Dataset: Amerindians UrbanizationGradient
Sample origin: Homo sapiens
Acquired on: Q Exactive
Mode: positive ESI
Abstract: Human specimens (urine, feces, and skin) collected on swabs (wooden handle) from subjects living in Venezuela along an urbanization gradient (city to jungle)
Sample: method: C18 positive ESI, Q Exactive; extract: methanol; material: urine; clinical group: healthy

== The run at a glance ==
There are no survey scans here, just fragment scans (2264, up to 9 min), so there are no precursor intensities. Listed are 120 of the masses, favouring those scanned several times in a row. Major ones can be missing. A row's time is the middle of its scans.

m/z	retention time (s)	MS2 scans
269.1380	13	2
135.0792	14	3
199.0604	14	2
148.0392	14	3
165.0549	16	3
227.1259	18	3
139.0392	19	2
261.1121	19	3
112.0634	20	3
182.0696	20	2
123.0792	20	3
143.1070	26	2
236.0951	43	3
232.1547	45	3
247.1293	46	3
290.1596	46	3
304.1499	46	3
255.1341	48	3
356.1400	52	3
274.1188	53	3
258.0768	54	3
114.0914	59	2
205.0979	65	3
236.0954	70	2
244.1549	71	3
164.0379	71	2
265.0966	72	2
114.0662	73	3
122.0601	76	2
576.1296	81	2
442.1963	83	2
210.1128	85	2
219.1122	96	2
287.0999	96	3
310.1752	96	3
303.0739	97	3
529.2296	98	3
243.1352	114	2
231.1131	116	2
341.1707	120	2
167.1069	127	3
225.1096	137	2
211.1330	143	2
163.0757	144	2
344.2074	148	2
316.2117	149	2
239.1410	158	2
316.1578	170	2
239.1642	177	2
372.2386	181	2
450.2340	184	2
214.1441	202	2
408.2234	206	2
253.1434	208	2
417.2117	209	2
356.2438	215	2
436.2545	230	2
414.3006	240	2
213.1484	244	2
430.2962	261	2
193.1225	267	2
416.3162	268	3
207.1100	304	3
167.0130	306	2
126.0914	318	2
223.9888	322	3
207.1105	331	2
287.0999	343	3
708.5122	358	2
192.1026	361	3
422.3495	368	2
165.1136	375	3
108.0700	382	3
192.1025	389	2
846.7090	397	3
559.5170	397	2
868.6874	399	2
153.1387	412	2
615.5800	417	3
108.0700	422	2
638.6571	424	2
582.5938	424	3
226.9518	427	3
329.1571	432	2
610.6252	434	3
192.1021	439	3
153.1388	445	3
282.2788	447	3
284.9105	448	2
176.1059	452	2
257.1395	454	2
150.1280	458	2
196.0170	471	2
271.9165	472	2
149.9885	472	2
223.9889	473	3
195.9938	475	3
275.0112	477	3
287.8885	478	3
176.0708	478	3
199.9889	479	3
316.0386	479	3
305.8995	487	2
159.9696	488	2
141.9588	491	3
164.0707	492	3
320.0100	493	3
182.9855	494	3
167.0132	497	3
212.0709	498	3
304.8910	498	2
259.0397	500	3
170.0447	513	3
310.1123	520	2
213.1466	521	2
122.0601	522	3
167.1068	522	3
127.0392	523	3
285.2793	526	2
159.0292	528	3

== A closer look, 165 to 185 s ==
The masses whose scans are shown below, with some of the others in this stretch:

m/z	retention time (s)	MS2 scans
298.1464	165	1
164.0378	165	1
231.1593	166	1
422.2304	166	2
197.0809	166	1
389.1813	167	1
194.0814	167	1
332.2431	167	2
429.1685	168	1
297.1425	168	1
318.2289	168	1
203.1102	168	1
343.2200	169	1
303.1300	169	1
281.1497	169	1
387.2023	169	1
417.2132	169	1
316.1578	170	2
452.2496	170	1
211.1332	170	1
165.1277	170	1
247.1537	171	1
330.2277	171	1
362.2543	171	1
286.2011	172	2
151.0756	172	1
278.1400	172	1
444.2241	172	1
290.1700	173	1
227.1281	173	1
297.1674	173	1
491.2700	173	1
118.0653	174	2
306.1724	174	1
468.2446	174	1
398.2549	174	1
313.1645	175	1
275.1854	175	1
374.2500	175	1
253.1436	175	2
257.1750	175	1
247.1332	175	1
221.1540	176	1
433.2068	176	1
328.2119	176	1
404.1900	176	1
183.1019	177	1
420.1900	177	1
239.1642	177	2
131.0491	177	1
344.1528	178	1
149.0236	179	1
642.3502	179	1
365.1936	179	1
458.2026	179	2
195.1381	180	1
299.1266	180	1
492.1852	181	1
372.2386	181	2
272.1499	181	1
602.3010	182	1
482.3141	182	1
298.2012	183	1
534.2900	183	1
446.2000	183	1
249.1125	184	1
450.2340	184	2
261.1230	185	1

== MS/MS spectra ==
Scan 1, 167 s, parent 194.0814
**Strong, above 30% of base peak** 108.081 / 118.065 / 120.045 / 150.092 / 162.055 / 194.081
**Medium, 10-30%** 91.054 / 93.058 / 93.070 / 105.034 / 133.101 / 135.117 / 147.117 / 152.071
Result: Likely methyl 4-acetamidobenzoate, COC(=O)c1ccc(NC(C)=O)cc1 (C10H11NO3, [M+H]+).
Candidates for C10H11NO3 [M+H]+, with the chance of each:
- 75% methyl 4-acetamidobenzoate, COC(=O)c1ccc(NC(C)=O)cc1
- 25% none of these
Peak formulas, by exact mass:
- 91.054: C7H7+ loss of C3H5NO3
- 93.058: C6H7N+•
- 93.070: C7H9+ loss of C3H3NO3
- 105.034: C7H5O+ benzoyl
- 108.081: C7H10N+ loss of C3H2O3
- 118.065: C8H8N+ loss of C2H4O3
- 120.045: C7H6NO+ loss of C3H6O2
- 150.092: C9H12NO+ loss of CO2
- 152.071: C8H10NO2+ loss of C2H2O
- 162.055: C9H8NO2+ loss of CH4O
- 194.081: precursor

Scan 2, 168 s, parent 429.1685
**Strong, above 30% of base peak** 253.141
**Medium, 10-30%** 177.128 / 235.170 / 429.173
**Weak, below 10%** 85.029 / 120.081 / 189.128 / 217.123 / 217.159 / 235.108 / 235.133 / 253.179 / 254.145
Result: Ranked ion formulas (unconfirmed): C19H29N2O7S+ 0.10.

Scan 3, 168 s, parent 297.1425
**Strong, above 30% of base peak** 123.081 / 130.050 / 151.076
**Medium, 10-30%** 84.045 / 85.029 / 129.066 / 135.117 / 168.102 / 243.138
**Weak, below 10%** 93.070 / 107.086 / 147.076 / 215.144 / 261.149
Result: Likely formula C14H20N2O5 ([M+H]+, ion C14H21N2O5+). A better scan would help confirm this.
Peak formulas, by exact mass:
- 84.045: C4H6NO+
- 85.029: C4H5O2+
- 93.070: C7H9+
- 107.086: C8H11+ loss of C6H10N2O5
- 123.081: C8H11O+ loss of C6H10N2O4
- 129.066: C5H9N2O2+ loss of C9H12O3
- 130.050: C5H8NO3+ loss of C9H13NO2
- 135.117: C10H15+ loss of C4H6N2O5
- 147.076: C5H11N2O3+ loss of C9H10O2
- 151.076: C9H11O2+ loss of C5H10N2O3
- 168.102: C9H14NO2+ loss of C5H7NO3

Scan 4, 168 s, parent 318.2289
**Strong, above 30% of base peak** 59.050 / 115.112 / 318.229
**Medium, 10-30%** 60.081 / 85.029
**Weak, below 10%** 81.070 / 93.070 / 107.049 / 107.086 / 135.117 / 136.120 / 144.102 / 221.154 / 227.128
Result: Ion formula probably C16H32NO5+. A better scan would help confirm this.
Peak formulas, by exact mass:
- 59.050: C3H7O+
- 60.081: C3H10N+
- 81.070: C6H9+
- 85.029: C4H5O2+
- 93.070: C7H9+
- 107.049: C7H7O+
- 107.086: C8H11+
- 115.112: C7H15O+
- 135.117: C10H15+
- 144.102: C7H14NO2+ loss of C9H18O3
- 221.154: C14H21O2+
- 318.229: precursor

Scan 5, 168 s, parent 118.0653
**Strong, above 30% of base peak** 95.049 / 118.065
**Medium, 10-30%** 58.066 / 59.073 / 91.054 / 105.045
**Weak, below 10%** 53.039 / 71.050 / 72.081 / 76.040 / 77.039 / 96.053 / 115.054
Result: Ion formula C8H8N+; adduct and structure open. Possibly formed in the source.

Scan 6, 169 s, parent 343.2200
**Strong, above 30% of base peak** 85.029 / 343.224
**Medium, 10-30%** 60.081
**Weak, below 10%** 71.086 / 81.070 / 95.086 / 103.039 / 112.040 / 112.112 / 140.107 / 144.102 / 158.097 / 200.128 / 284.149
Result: Likely formula C17H30N2O5 ([M+H]+, ion C17H31N2O5+).
Peak formulas, by exact mass:
- 60.081: C3H10N+
- 85.029: C4H5O2+
- 95.086: C7H11+
- 103.039: C4H7O3+
- 112.040: C5H6NO2+
- 112.112: C7H14N+
- 140.107: C8H14NO+
- 144.102: C7H14NO2+ loss of C10H17NO3
- 158.097: C11H12N+
- 200.128: C10H18NO3+ loss of C7H13NO2
- 343.224: precursor

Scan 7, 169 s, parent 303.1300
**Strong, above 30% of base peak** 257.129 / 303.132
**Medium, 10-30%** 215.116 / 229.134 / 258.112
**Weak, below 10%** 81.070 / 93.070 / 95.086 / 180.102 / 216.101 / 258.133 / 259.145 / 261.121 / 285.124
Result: Ion formula probably C14H20N2NaO4+. This ion alone may not settle the call.

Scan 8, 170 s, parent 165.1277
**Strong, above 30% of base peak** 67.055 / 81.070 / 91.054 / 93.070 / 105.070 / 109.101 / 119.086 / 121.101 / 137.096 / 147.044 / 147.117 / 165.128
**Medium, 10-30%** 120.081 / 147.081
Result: The ion is best explained as C11H17O+.
Peak formulas, by exact mass:
- 67.055: C5H7+ loss of C6H10O
- 81.070: C6H9+ loss of C5H8O
- 91.054: C7H7+ loss of C4H10O
- 93.070: C7H9+ loss of C4H8O
- 105.070: C8H9+ loss of C3H8O
- 109.101: C8H13+ loss of C3H4O
- 119.086: C9H11+ loss of C2H6O
- 121.101: C9H13+ loss of C2H4O
- 137.096: C9H13O+ loss of C2H4
- 147.117: C11H15+ loss of H2O
- 165.128: precursor

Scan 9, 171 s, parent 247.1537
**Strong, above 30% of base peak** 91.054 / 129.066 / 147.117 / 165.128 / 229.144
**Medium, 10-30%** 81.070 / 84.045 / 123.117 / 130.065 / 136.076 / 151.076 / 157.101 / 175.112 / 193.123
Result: Ion formula probably C12H23O5+.
Candidates for C12H22O5 [M+H]+, with the chance of each:
- 48% 3-hydroxydodecanedioic acid, O=C(O)CCCCCCCCC(O)CC(=O)O
- 3% 5-hydroxydodecanedioic acid, O=C(O)CCCCCCC(O)CCCC(=O)O
- 49% none of these
Peak formulas, by exact mass:
- 81.070: C6H9+ loss of C6H14O5
- 91.054: C7H7+
- 123.117: C9H15+ loss of C3H8O5
- 147.117: C11H15+
- 151.076: C9H11O2+
- 157.101: C12H13+
- 165.128: C11H17O+
- 175.112: C12H15O+
- 193.123: C12H17O2+ loss of 3 H2O
- 229.144: C12H21O4+ loss of H2O

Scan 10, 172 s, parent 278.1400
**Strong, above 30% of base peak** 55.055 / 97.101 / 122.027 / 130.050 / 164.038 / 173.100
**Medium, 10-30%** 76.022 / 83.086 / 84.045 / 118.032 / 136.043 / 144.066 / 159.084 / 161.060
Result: Likely formula C12H23NO4S ([M+H]+, ion C12H24NO4S+). Likely class: Carboxylic acids and derivatives.
Peak formulas, by exact mass:
- 55.055: C4H7+
- 76.022: C2H6NS+
- 83.086: C6H11+ loss of C6H13NO4S
- 84.045: C4H6NO+ loss of C8H18O3S
- 97.101: C7H13+ loss of C5H11NO4S
- 118.032: C4H8NOS+ loss of C8H16O3
- 122.027: C3H8NO2S+ loss of C9H16O2
- 130.050: C5H8NO3+ loss of C7H16OS
- 136.043: C4H10NO2S+ loss of C8H14O2
- 144.066: C6H10NO3+ loss of C6H14OS
- 159.084: C8H15OS+ loss of C4H9NO3
- 164.038: C5H10NO3S+ loss of C7H14O
- 173.100: C9H17OS+ loss of C3H7NO3

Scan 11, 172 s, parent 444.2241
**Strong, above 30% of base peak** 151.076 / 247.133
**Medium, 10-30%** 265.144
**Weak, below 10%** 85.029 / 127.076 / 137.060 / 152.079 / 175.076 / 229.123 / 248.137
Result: Likely formula C21H30O9 ([M+NH4]+, ion C21H34NO9+).
Candidates for C21H30O9 [M+NH4]+, with the chance of each:
- 37% gamma-CEHC Glc, Cc1c(OC2OC(CO)C(O)C(O)C2O)cc2c(c1C)OC(C)(CCC(=O)O)CC2
- 63% none of these
Peak formulas, by exact mass:
- 85.029: C4H5O2+
- 137.060: C8H9O2+
- 151.076: C9H11O2+
- 247.133: C15H19O3+ loss of C6H15NO6
- 265.144: C15H21O4+ loss of C6H13NO5

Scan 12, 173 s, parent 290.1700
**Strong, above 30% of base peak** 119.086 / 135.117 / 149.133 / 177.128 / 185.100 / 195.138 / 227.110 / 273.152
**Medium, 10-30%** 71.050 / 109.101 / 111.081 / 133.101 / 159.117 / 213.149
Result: Low-mass fragments fit 159.117 C12H15+, 149.133 C11H17+, 135.117 C10H15+, 133.101 C10H13+, 119.086 C9H11+, 109.101 C8H13+.

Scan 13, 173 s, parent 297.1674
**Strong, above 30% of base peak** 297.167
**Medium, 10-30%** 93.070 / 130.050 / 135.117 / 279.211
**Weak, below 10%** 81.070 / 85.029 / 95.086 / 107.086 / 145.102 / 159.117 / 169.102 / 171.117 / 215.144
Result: Likely formula C14H26O5 ([M+Na]+, ion C14H26NaO5+). This ion alone may not settle the call.
Peak formulas, by exact mass:
- 81.070: C6H9+
- 85.029: C4H5O2+
- 93.070: C7H9+
- 95.086: C7H11+
- 107.086: C8H11+
- 135.117: C10H15+
- 145.102: C11H13+
- 159.117: C12H15+
- 169.102: C13H13+
- 171.117: C13H15+
- 297.167: precursor

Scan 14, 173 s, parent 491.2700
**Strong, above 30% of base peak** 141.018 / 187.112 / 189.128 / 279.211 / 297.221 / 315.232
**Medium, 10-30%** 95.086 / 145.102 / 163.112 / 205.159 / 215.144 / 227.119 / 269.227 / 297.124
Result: Ranked ion formulas (unconfirmed): C24H45O6P2+ 0.13. Low-mass fragments fit 145.102 C11H13+, 95.086 C7H11+.

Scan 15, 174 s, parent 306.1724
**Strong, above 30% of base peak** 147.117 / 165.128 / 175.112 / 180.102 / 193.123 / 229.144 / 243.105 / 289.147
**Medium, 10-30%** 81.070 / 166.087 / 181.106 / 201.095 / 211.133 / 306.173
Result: Ranked ion formulas (unconfirmed): C14H28NO4S+ 0.83. If C14H28NO4S+: peaks explained: 289.147 C14H25O4S+, 243.105 C12H19O3S+, 229.144 C12H21O4+, 211.133 C12H19O3+, 201.095 C10H17O2S+, 193.123 C12H17O2+, 175.112 C12H15O+, 166.087 C9H12NO2+, 165.128 C11H17O+, 147.117 C11H15+, 81.070 C6H9+. Losses from the precursor: NH3 to 289.147.

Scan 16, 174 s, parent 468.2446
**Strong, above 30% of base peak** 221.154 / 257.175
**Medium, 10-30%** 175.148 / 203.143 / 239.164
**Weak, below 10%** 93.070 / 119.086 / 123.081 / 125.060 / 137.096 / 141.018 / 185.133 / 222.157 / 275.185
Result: Likely formula C20H34O11 ([M+NH4]+, ion C20H38NO11+). Likely class: Fatty Acyls.
Peak formulas, by exact mass:
- 93.070: C7H9+
- 119.086: C9H11+
- 123.081: C8H11O+
- 137.096: C9H13O+
- 175.148: C13H19+
- 185.133: C14H17+
- 203.143: C14H19O+
- 221.154: C14H21O2+
- 239.164: C14H23O3+
- 257.175: C14H25O4+

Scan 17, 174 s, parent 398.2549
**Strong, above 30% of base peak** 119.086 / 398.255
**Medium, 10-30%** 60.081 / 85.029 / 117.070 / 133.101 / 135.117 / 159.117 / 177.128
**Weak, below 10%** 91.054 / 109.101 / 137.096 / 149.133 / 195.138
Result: Likely formula C21H35NO6 ([M+H]+, ion C21H36NO6+).
Peak formulas, by exact mass:
- 60.081: C3H10N+
- 85.029: C4H5O2+
- 91.054: C7H7+
- 109.101: C8H13+
- 117.070: C9H9+
- 119.086: C9H11+
- 133.101: C10H13+
- 135.117: C10H15+
- 137.096: C9H13O+
- 149.133: C11H17+
- 159.117: C12H15+
- 177.128: C12H17O+
- 195.138: C12H19O2+
- 398.255: precursor

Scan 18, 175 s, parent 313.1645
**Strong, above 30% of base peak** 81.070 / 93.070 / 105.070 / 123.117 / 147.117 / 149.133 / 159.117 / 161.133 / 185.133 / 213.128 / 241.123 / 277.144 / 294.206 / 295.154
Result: Likely formula C16H24O6 ([M+H]+, ion C16H25O6+).
Peak formulas, by exact mass:
- 81.070: C6H9+
- 93.070: C7H9+
- 105.070: C8H9+
- 123.117: C9H15+ loss of C7H10O6
- 147.117: C11H15+ loss of C5H10O6
- 149.133: C11H17+ loss of C5H8O6
- 159.117: C12H15+ loss of C4H10O6
- 161.133: C12H17+ loss of C4H8O6
- 185.133: C14H17+
- 213.128: C15H17O+
- 241.123: C16H17O2+
- 277.144: C16H21O4+ loss of 2 H2O
- 295.154: C16H23O5+ loss of H2O

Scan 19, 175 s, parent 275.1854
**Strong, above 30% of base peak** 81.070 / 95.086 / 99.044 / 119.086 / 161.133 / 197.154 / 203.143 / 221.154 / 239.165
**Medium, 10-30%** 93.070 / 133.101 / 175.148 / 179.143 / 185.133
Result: Comes out with scan 13, and the two masses fit one molecule, C14H26O5, as [M+Na]+ there and [M+H]+ here. That would make the ion C14H27O5+.
Peak formulas, by exact mass:
- 81.070: C6H9+ loss of C8H18O5
- 93.070: C7H9+
- 95.086: C7H11+ loss of C7H16O5
- 99.044: C5H7O2+ loss of C9H20O3
- 119.086: C9H11+
- 133.101: C10H13+
- 161.133: C12H17+
- 175.148: C13H19+
- 179.143: C12H19O+
- 185.133: C14H17+
- 197.154: C12H21O2+ loss of C2H6O3
- 203.143: C14H19O+
- 221.154: C14H21O2+ loss of 3 H2O
- 239.165: C14H23O3+ loss of 2 H2O

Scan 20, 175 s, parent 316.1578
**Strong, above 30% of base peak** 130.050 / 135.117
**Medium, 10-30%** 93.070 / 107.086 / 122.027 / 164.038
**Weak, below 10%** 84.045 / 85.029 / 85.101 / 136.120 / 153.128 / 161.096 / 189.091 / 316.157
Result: Ion formula probably C15H26NO4S+. A better scan would help confirm this.
Peak formulas, by exact mass:
- 84.045: C4H6NO+
- 85.029: C4H5O2+
- 85.101: C6H13+
- 93.070: C7H9+
- 107.086: C8H11+
- 122.027: C3H8NO2S+ loss of C12H18O2
- 130.050: C5H8NO3+ loss of C10H18OS
- 135.117: C10H15+ loss of C5H11NO4S
- 153.128: C10H17O+ loss of C5H9NO3S
- 161.096: C11H13O+
- 164.038: C5H10NO3S+ loss of C10H16O
- 189.091: C12H13O2+
- 316.157: precursor

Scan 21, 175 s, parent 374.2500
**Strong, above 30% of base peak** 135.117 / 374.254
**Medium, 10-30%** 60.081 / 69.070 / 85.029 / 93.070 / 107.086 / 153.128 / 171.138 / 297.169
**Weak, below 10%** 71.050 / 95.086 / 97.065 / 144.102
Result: Low-mass fragments fit 135.117 C10H15+, 107.086 C8H11+, 95.086 C7H11+, 93.070 C7H9+, 85.029 C4H5O2+, 69.070 C5H9+, 60.081 C3H10N+.

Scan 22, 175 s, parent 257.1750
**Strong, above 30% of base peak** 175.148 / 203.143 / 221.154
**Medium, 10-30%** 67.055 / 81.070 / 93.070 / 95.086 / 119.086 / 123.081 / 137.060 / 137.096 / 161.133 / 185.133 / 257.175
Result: Ion formula C14H25O4+; adduct and structure open. Likely class: Fatty Acyls.
Peak formulas, by exact mass:
- 67.055: C5H7+ loss of C9H18O4
- 81.070: C6H9+ loss of C8H16O4
- 93.070: C7H9+ loss of C7H16O4
- 95.086: C7H11+ loss of C7H14O4
- 119.086: C9H11+
- 123.081: C8H11O+ loss of C6H14O3
- 137.060: C8H9O2+
- 137.096: C9H13O+ loss of C5H12O3
- 161.133: C12H17+
- 175.148: C13H19+
- 185.133: C14H17+
- 203.143: C14H19O+ loss of 3 H2O
- 221.154: C14H21O2+ loss of 2 H2O
- 257.175: precursor

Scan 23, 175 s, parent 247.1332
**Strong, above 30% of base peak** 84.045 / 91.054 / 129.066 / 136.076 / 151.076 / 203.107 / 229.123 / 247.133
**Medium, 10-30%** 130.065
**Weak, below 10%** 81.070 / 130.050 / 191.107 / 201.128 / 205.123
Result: [M+H-H2O]+ of C15H20O4; a weak lead is Gamma-CEHC, Cc1c(O)cc2c(c1C)OC(C)(CCC(=O)O)CC2 or something close to it.
Candidates for C15H20O4 [M+H-H2O]+, with the chance of each:
- 24% Gamma-CEHC, Cc1c(O)cc2c(c1C)OC(C)(CCC(=O)O)CC2
- 12% Cc1cc(O)c(C)c2c1OC(C)(CCC(=O)O)CC2
- 9% Cc1cc2c(c(C)c1O)CCC(C)(CCC(=O)O)O2
- 55% none of these
Peak formulas, by exact mass:
- 81.070: C6H9+ loss of C9H10O3
- 91.054: C7H7+ loss of C8H12O3
- 151.076: C9H11O2+ loss of C6H8O
- 191.107: C12H15O2+ loss of C3H4O
- 201.128: C14H17O+ loss of CH2O2
- 203.107: C13H15O2+ loss of C2H4O
- 205.123: C13H17O2+ loss of C2H2O
- 229.123: C15H17O2+ loss of H2O
- 247.133: precursor

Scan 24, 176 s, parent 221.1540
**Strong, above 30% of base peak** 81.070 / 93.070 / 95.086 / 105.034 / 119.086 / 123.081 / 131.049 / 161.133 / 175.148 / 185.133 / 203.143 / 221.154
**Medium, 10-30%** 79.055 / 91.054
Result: Ion formula C14H21O2+; adduct and structure open.
Peak formulas, by exact mass:
- 79.055: C6H7+ loss of C8H14O2
- 81.070: C6H9+ loss of C8H12O2
- 91.054: C7H7+ loss of C7H14O2
- 93.070: C7H9+ loss of C7H12O2
- 95.086: C7H11+ loss of C7H10O2
- 105.034: C7H5O+ loss of C7H16O
- 119.086: C9H11+ loss of C5H10O2
- 123.081: C8H11O+ loss of C6H10O
- 161.133: C12H17+ loss of C2H4O2
- 175.148: C13H19+ loss of CH2O2
- 185.133: C14H17+ loss of 2 H2O
- 203.143: C14H19O+ loss of H2O
- 221.154: precursor

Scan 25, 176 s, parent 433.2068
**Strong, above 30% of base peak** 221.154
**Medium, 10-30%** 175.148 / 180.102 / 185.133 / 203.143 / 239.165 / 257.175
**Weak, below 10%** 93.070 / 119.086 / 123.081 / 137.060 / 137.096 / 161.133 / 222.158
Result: Comes out with scan 16, and together they fit one molecule, C20H34O11, as [M+NH4]+ there and [M+H-H2O]+ here. The ion is then C20H33O10+.
Peak formulas, by exact mass:
- 93.070: C7H9+
- 119.086: C9H11+
- 123.081: C8H11O+
- 137.060: C8H9O2+
- 137.096: C9H13O+
- 161.133: C12H17+
- 175.148: C13H19+
- 185.133: C14H17+
- 203.143: C14H19O+
- 221.154: C14H21O2+
- 239.165: C14H23O3+ loss of C6H10O7
- 257.175: C14H25O4+ loss of C6H8O6

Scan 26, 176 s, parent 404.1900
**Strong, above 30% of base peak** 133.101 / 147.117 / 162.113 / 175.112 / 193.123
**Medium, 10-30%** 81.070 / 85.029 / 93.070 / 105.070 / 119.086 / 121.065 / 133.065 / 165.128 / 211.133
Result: Ion formula C18H30NO9+; adduct and structure open.
Peak formulas, by exact mass:
- 81.070: C6H9+
- 85.029: C4H5O2+
- 93.070: C7H9+
- 105.070: C8H9+
- 119.086: C9H11+
- 121.065: C8H9O+
- 133.065: C9H9O+
- 133.101: C10H13+
- 147.117: C11H15+
- 162.113: C7H16NO3+
- 165.128: C11H17O+
- 175.112: C12H15O+
- 193.123: C12H17O2+
- 211.133: C12H19O3+ loss of C6H11NO6

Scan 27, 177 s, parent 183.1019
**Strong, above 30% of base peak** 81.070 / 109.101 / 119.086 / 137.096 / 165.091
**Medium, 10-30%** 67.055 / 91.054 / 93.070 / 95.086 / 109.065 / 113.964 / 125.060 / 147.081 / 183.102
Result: Ion formula C10H15O3+; adduct and structure open.
Peak formulas, by exact mass:
- 67.055: C5H7+ loss of C5H8O3
- 81.070: C6H9+ loss of C4H6O3
- 91.054: C7H7+ loss of C3H8O3
- 93.070: C7H9+ loss of C3H6O3
- 95.086: C7H11+ loss of C3H4O3
- 109.065: C7H9O+ loss of C3H6O2
- 109.101: C8H13+ loss of C2H2O3
- 119.086: C9H11+ loss of CH2O2 + H2O
- 125.060: C7H9O2+ loss of C3H6O
- 137.096: C9H13O+ loss of CH2O2
- 147.081: C10H11O+ loss of 2 H2O
- 165.091: C10H13O2+ loss of H2O
- 183.102: precursor

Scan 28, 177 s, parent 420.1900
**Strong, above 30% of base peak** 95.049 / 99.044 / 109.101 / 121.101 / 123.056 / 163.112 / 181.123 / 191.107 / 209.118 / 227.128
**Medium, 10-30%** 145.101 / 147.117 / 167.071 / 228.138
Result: Likely formula C18H26O10 ([M+NH4]+, ion C18H30NO10+). A better scan would help confirm this.
Peak formulas, by exact mass:
- 95.049: C6H7O+
- 99.044: C5H7O2+
- 109.101: C8H13+
- 121.101: C9H13+
- 145.101: C11H13+
- 147.117: C11H15+
- 163.112: C11H15O+
- 167.071: C9H11O3+
- 181.123: C11H17O2+
- 191.107: C12H15O2+
- 209.118: C12H17O3+
- 227.128: C12H19O4+ loss of C6H11NO6
- 228.138: C15H18NO+

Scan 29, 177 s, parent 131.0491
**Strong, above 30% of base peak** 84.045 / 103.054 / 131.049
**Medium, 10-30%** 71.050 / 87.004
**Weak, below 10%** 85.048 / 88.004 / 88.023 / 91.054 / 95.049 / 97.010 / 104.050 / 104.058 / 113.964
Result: Ion formula C9H7O+; adduct and structure open.
Peak formulas, by exact mass:
- 103.054: C8H7+ loss of CO
- 131.049: precursor

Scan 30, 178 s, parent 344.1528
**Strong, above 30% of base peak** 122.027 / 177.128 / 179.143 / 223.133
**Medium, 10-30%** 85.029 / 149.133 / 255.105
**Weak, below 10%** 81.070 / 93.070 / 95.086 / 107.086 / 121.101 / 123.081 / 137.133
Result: Likely formula C16H25NO5S ([M+H]+, ion C16H26NO5S+). Likely class: Carboxylic acids and derivatives.
Peak formulas, by exact mass:
- 81.070: C6H9+
- 85.029: C4H5O2+
- 93.070: C7H9+
- 95.086: C7H11+
- 107.086: C8H11+
- 121.101: C9H13+
- 122.027: C3H8NO2S+
- 123.081: C8H11O+
- 137.133: C10H17+
- 149.133: C11H17+ loss of C5H9NO5S
- 177.128: C12H17O+ loss of C4H9NO4S
- 179.143: C12H19O+ loss of C4H7NO4S
- 223.133: C13H19O3+ loss of C3H7NO2S
- 255.105: C13H19O3S+ loss of C3H7NO2

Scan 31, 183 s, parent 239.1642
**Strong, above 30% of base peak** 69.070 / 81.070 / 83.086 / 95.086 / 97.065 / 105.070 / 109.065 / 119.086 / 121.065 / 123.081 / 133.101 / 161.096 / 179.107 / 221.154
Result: Ion formula C14H23O3+; adduct and structure open.
Peak formulas, by exact mass:
- 69.070: C5H9+ loss of C9H14O3
- 81.070: C6H9+ loss of C8H14O3
- 83.086: C6H11+ loss of C8H12O3
- 95.086: C7H11+ loss of C7H12O3
- 97.065: C6H9O+ loss of C8H14O2
- 105.070: C8H9+ loss of C6H14O3
- 109.065: C7H9O+ loss of C7H14O2
- 119.086: C9H11+ loss of C5H12O3
- 121.065: C8H9O+ loss of C6H14O2
- 123.081: C8H11O+ loss of C6H12O2
- 133.101: C10H13+ loss of C4H10O3
- 161.096: C11H13O+
- 179.107: C11H15O2+ loss of C3H8O
- 221.154: C14H21O2+ loss of H2O

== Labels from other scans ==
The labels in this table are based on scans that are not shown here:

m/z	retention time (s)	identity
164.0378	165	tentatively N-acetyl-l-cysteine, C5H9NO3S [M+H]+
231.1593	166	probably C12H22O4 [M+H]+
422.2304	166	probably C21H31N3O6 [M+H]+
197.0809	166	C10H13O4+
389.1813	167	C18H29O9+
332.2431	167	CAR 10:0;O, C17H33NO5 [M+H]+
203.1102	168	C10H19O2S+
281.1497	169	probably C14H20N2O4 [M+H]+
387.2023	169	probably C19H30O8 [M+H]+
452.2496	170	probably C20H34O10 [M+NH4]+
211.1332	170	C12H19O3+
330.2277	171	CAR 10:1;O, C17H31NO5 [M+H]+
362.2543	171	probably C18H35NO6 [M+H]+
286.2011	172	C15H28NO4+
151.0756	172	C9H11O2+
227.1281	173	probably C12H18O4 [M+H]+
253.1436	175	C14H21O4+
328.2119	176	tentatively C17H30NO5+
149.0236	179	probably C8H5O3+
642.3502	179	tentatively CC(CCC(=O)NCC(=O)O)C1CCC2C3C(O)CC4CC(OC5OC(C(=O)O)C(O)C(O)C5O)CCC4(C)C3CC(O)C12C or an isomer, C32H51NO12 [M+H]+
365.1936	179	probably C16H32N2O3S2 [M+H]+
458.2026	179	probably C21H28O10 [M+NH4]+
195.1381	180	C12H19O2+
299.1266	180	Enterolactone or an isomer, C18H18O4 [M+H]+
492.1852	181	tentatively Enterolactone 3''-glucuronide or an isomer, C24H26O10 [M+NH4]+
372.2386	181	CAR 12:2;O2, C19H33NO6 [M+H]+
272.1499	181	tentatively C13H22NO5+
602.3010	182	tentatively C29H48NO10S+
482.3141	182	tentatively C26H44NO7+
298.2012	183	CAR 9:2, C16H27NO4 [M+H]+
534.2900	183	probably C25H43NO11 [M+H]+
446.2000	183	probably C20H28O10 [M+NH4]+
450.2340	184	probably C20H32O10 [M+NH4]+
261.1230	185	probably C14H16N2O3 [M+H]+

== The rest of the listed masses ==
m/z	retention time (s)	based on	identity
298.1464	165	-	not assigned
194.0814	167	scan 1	likely methyl 4-acetamidobenzoate, C10H11NO3 [M+H]+
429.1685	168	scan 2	not assigned
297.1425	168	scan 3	probably C14H20N2O5 [M+H]+
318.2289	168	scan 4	tentatively C16H32NO5+
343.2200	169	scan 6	probably C17H30N2O5 [M+H]+
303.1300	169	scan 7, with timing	probably [M+Na]+ of the molecule that gives 281.1497 (C14H20N2O4)
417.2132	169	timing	probably [M+H-H2O]+ of the molecule that gives 452.2496 (C20H34O10)
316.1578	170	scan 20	tentatively C15H26NO4S+
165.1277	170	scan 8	C11H17O+
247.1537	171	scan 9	tentatively C12H23O5+
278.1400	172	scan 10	probably C12H23NO4S [M+H]+
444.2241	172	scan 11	probably C21H30O9 [M+NH4]+
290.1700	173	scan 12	not assigned
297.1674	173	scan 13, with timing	probably [M+Na]+ of the molecule that gives 275.1854 (C14H26O5)
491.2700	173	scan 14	not assigned
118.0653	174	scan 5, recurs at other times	probably C8H8N+ (perhaps background, or a peak's tail)
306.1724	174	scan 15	not assigned
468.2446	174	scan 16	probably C20H34O11 [M+NH4]+
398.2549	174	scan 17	probably C21H35NO6 [M+H]+
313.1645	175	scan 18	probably C16H24O6 [M+H]+
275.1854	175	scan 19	probably C14H26O5 [M+H]+
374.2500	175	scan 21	not assigned
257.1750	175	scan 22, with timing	probably [M+H-H2O]+ of the molecule that gives 275.1854 (C14H26O5)
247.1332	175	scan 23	tentatively Gamma-CEHC or an isomer, C15H20O4 [M+H-H2O]+
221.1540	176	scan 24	C14H21O2+
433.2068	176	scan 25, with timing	probably [M+H-H2O]+ of the molecule that gives 468.2446 (C20H34O11)
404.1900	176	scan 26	C18H30NO9+
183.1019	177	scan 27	C10H15O3+
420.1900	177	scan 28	probably C18H26O10 [M+NH4]+
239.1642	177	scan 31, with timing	probably [M+H-2H2O]+ of the molecule that gives 275.1854 (C14H26O5)
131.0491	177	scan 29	C9H7O+
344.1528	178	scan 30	probably C16H25NO5S [M+H]+
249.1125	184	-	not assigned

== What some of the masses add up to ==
- At 169 s, 2 masses probably come from one molecule, C14H20N2O4: 281.1497 [M+H]+ and 303.1300 [M+Na]+.
- At 170 s, 2 masses probably come from one molecule, C20H34O10: 452.2496 [M+NH4]+ and 417.2132 [M+H-H2O]+.
- At 174 s, 2 masses probably come from one molecule, C20H34O11: 468.2446 [M+NH4]+ and 433.2068 [M+H-H2O]+.
- At 175 s, 4 masses probably come from one molecule, C14H26O5: 275.1854 [M+H]+, 297.1674 [M+Na]+, 257.1750 [M+H-H2O]+ and 239.1642 [M+H-2H2O]+.